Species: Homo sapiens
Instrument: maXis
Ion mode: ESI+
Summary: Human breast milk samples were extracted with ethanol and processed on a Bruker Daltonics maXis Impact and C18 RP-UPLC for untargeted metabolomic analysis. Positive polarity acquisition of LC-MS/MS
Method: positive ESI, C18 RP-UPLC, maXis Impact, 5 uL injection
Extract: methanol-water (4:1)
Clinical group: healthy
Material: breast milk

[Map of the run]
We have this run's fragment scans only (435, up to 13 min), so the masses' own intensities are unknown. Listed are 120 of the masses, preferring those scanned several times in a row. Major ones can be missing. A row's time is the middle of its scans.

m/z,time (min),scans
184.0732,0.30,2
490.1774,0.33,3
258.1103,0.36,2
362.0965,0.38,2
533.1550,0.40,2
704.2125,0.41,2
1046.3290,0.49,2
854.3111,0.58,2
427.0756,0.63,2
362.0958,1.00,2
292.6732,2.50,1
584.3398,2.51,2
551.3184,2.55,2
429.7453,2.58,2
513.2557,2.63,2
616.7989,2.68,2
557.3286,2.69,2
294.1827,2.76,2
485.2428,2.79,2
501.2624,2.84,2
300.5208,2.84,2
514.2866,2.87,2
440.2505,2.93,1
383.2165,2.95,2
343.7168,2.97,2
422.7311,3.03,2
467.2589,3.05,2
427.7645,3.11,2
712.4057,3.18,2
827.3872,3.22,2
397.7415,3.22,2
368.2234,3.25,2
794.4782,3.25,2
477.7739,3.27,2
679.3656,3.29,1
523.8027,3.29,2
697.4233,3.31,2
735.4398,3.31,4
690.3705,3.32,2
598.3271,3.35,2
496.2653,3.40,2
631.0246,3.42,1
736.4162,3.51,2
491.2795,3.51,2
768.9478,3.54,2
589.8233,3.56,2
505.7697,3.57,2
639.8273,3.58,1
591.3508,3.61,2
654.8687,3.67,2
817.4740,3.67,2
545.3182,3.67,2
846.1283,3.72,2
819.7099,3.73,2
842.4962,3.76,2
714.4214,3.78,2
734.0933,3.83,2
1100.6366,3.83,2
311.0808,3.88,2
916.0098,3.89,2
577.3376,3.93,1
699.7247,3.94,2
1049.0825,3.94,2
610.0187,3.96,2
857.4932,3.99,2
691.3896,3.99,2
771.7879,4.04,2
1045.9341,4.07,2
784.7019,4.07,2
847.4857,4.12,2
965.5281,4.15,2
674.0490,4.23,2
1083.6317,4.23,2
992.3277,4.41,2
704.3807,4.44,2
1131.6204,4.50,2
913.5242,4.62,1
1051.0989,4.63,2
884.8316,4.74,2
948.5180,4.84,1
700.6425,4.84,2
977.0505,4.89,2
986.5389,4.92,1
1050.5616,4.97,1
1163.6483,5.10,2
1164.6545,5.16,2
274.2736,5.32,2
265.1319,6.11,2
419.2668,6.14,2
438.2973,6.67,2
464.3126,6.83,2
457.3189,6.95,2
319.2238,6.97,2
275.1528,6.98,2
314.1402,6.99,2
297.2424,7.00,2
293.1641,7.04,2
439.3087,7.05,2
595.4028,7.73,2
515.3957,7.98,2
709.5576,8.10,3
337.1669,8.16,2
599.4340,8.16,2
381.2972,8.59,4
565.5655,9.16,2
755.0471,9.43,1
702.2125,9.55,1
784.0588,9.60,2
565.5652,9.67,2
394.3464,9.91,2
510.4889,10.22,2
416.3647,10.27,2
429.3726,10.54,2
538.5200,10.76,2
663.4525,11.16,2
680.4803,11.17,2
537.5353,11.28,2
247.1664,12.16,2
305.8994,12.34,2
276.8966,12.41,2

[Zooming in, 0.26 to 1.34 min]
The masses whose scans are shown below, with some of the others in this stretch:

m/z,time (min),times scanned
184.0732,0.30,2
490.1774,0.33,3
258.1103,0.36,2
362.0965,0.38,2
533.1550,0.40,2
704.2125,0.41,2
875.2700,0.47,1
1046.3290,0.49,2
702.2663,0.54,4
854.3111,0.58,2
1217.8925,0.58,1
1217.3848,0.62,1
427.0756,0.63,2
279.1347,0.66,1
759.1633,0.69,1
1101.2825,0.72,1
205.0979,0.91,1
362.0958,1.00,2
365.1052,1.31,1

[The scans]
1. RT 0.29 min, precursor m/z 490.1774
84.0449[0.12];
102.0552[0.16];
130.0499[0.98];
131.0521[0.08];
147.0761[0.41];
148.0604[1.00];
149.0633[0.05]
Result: Reads as magnesium adduct ion (MgC17H30N4O11+).

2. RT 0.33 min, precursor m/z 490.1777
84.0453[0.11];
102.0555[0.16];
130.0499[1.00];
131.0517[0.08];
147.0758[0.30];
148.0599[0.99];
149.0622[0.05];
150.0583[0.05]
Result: Reads as magnesium adduct ion (MgC17H30N4O11+).

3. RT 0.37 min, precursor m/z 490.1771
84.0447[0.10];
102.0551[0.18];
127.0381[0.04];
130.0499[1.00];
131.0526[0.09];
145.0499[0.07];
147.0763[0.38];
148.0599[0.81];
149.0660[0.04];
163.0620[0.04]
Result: Reads as magnesium adduct ion (MgC17H30N4O11+).

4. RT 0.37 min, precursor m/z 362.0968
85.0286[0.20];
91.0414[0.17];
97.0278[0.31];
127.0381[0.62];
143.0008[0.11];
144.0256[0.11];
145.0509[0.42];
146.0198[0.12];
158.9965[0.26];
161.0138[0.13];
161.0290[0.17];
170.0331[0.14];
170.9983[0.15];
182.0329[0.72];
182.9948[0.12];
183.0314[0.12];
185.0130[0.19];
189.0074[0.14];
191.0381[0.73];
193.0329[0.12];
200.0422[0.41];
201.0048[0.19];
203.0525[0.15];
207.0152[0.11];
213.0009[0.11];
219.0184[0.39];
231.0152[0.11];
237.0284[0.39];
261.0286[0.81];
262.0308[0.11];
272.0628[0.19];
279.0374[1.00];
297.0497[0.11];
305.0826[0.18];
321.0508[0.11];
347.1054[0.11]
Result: Mass differences fit C6H12O6 to 182.0329. Small ions: 85.0286 C4H5O2+.

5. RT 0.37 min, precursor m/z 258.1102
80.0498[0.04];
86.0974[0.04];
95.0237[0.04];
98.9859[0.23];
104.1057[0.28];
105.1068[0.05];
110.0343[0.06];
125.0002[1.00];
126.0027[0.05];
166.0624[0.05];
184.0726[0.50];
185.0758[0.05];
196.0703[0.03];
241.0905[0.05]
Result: Composition C8H21NO6P+; not identified further. A better scan would help confirm this.
Assigned peaks: 125.0002 = C2H6O4P+; 166.0624 = C5H13NO3P+ (C3H8O3 lost); 184.0726 = C5H15NO4P+ (C3H6O2 lost)

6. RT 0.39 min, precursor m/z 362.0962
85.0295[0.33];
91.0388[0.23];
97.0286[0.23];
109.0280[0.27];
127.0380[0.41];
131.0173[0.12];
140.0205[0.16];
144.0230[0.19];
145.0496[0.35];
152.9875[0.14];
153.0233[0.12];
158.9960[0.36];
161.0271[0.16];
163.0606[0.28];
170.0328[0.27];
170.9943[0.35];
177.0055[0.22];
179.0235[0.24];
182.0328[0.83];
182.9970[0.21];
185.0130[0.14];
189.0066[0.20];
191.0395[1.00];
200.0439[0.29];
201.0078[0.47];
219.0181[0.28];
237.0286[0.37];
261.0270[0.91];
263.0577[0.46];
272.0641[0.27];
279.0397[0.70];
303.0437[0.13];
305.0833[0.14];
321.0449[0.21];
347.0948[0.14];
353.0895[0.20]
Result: Mass differences fit C6H10O5 to 200.0439, C6H12O6 to 182.0328. Small ions: 97.0286 C5H5O2+, 91.0388 C3H7O3+.

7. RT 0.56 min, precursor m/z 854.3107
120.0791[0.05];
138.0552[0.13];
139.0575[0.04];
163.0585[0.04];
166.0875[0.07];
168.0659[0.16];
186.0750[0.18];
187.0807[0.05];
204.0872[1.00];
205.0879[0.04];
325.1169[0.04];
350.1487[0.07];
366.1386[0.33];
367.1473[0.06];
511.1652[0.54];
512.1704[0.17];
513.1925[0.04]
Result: Ion C32H56NO25+, likely [M+H]+ of C32H55NO25; structure open. A better scan would help confirm this.
Possible structures for C32H55NO25 [M+H]+ (probability): CC(=O)NC1C(OC2C(CO)OC(OC3C(CO)OC(O)C(O)C3O)C(O)C2O)OC(CO)C(OC2OC(CO)C(O)C(O)C2O)C1OC1OC(C)C(O)C(O)C1O 0.05; Glycan LNFP III, CC(=O)NC1C(OC2C(O)C(CO)OC(OC3C(CO)OC(O)C(O)C3O)C2O)OC(CO)C(OC2OC(CO)C(O)C(O)C2O)C1OC1OC(C)C(O)C(O)C1O 0.05; Glycan LNFP I, CC(=O)NC1C(OC2C(O)C(CO)OC(OC3C(CO)OC(O)C(O)C3O)C2O)OC(CO)C(O)C1OC1OC(CO)C(O)C(O)C1OC1OC(C)C(O)C(O)C1O 0.04; Lacto-N-fucopentaose-2, CC(=O)NC1C(OC2C(O)C(CO)OC(OC(C(O)CO)C(O)C(O)C=O)C2O)OC(CO)C(OC2OC(C)C(O)C(O)C2O)C1OC1OC(CO)C(O)C(O)C1O 0.04; CC(=O)NC1C(OC2C(O)C(CO)OC(OC3C(CO)OC(O)C(O)C3O)C2O)OC(CO)C(OC2OC(C)C(O)C(O)C2O)C1OC1OC(CO)C(O)C(O)C1O 0.03; not listed 0.79
Assigned peaks: 138.0552 = C7H8NO2+; 168.0659 = C8H10NO3+; 204.0872 = C8H14NO5+; 366.1386 = C14H24NO10+; 367.1473 = C29H19+; 511.1652 = C20H31O15+

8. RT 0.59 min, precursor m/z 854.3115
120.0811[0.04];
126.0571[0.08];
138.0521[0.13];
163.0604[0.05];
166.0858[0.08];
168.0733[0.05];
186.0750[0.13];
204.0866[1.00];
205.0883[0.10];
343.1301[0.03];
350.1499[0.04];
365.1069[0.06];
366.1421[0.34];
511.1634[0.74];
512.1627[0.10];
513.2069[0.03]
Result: [M+H]+ of C32H55NO25; probably Glycan LNFP I, CC(=O)NC1C(OC2C(O)C(CO)OC(OC3C(CO)OC(O)C(O)C3O)C2O)OC(CO)C(O)C1OC1OC(CO)C(O)C(O)C1OC1OC(C)C(O)C(O)C1O or a near isomer. A better scan would help confirm this.
Possible structures for C32H55NO25 [M+H]+ (probability): CC(=O)NC1C(OC2C(CO)OC(OC3C(CO)OC(O)C(O)C3O)C(O)C2O)OC(CO)C(OC2OC(CO)C(O)C(O)C2O)C1OC1OC(C)C(O)C(O)C1O 0.04; Glycan LNFP III, CC(=O)NC1C(OC2C(O)C(CO)OC(OC3C(CO)OC(O)C(O)C3O)C2O)OC(CO)C(OC2OC(CO)C(O)C(O)C2O)C1OC1OC(C)C(O)C(O)C1O 0.04; Glycan LNFP I, CC(=O)NC1C(OC2C(O)C(CO)OC(OC3C(CO)OC(O)C(O)C3O)C2O)OC(CO)C(O)C1OC1OC(CO)C(O)C(O)C1OC1OC(C)C(O)C(O)C1O 0.04; Lacto-N-fucopentaose-2, CC(=O)NC1C(OC2C(O)C(CO)OC(OC(C(O)CO)C(O)C(O)C=O)C2O)OC(CO)C(OC2OC(C)C(O)C(O)C2O)C1OC1OC(CO)C(O)C(O)C1O 0.04; CC(=O)NC1C(OC2C(O)C(CO)OC(OC3C(CO)OC(O)C(O)C3O)C2O)OC(CO)C(OC2OC(C)C(O)C(O)C2O)C1OC1OC(CO)C(O)C(O)C1O 0.03; not listed 0.81
Assigned peaks: 120.0811 = C8H10N+; 163.0604 = C6H11O5+; 166.0858 = C9H12NO2+; 204.0866 = C8H14NO5+; 365.1069 = C14H21O11+; 366.1421 = C29H18+•; 511.1634 = C20H31O15+; 512.1627 = C19H30NO15+

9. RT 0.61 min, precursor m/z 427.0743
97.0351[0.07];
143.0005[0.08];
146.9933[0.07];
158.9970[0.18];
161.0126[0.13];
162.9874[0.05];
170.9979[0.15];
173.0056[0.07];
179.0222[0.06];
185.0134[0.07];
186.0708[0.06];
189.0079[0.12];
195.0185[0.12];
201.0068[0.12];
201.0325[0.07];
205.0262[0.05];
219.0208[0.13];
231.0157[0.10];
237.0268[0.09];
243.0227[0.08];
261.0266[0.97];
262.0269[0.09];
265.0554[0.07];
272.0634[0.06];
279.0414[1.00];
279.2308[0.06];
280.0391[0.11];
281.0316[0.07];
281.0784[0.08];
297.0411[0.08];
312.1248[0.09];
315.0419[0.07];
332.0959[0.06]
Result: Candidate ion formulas, none certain: C16H19N4O6S2+, score 0.26.

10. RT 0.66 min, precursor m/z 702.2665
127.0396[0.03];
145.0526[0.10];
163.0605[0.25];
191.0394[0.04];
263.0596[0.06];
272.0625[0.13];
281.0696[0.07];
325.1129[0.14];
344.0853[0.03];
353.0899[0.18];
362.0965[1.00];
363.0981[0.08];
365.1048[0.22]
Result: Unknown.

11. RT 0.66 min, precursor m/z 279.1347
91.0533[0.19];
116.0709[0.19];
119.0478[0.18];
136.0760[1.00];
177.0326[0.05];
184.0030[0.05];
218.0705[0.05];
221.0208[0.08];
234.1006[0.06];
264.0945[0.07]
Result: [M+H]+ of C14H18N2O4; probably tyrosyl-proline, NC(Cc1ccc(O)cc1)C(=O)N1CCCC1C(=O)O or a near isomer. A better scan would help confirm this.
Assigned peaks: 91.0533 = C7H7+; 116.0709 = C5H10NO2+; 136.0760 = C8H10NO+

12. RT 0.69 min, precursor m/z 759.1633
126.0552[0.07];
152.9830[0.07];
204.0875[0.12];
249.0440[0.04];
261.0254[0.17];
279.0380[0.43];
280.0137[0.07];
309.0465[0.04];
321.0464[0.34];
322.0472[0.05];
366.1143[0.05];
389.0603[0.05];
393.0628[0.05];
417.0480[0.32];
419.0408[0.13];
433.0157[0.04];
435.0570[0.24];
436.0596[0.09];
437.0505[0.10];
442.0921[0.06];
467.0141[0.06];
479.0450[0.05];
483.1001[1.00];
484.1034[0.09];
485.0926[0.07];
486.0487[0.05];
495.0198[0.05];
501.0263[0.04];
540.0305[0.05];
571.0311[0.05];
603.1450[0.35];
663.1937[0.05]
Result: Mass differences fit C12H20O10 to 435.0570. Small ions: 126.0552 C6H8NO2+.

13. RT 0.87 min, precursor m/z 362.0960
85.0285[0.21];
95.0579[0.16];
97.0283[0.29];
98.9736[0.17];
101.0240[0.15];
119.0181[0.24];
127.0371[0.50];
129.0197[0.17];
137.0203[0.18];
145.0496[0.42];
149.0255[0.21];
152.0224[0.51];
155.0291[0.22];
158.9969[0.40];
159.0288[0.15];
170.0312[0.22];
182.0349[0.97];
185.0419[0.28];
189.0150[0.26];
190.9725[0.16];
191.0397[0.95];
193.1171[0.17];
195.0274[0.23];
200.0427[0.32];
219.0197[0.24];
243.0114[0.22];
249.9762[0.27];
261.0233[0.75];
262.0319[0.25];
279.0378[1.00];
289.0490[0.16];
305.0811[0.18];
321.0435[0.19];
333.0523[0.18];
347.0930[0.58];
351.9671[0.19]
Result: Mass differences fit C6H10O5 to 200.0427. Small ions: 101.0240 C4H5O3+, 85.0285 C4H5O2+.

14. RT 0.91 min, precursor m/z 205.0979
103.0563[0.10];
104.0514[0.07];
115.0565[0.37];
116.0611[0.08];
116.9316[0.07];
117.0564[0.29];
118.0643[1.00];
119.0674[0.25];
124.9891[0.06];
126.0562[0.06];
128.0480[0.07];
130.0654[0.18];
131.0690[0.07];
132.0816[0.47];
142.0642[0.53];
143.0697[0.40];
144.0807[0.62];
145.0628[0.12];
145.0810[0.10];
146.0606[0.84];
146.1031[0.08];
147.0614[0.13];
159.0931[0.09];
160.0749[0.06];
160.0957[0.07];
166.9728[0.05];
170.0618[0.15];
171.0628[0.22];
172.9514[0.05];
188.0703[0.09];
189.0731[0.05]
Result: Ion C11H13N2O2+, likely [M+H]+ of C11H12N2O2; structure open. A better scan would help confirm this.
Assigned peaks: 117.0564 = C8H7N+•; 118.0643 = C8H8N+ (C3H5NO2 lost); 130.0654 = C9H8N+ (C2H5NO2 lost); 132.0816 = C9H10N+ (C2H3NO2 lost); 142.0642 = C10H8N+ (CH5NO2 lost); 144.0807 = C10H10N+ (CH3NO2 lost); 146.0606 = C9H8NO+ (C2H5NO lost); 160.0749 = C10H10NO+ (CH3NO lost); 188.0703 = C11H10NO2+ (NH3 lost)

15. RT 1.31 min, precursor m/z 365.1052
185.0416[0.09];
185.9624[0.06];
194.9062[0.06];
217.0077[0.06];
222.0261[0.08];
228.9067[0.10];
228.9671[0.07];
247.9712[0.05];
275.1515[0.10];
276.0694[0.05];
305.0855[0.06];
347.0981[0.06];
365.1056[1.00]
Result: Ion C12H22NaO11+, likely [M+Na]+ of C12H22O11; structure open.

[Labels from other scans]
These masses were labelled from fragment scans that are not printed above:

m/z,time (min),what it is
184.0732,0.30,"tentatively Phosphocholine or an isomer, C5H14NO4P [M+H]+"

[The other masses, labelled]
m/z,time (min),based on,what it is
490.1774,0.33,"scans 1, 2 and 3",probably a magnesium adduct ion
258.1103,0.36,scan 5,probably C8H21NO6P+
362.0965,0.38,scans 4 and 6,unassigned
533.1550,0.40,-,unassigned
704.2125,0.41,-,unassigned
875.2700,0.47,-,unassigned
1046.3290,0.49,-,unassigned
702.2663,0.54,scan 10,unassigned
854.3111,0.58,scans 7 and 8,"likely Glycan LNFP I or an isomer, C32H55NO25 [M+H]+"
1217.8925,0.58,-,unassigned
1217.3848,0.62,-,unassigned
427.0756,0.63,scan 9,unassigned
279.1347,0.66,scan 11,"likely tyrosyl-proline or an isomer, C14H18N2O4 [M+H]+"
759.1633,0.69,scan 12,unassigned
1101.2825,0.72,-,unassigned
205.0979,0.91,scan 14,probably C11H12N2O2 [M+H]+
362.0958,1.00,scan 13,unassigned
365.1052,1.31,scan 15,probably C12H22O11 [M+Na]+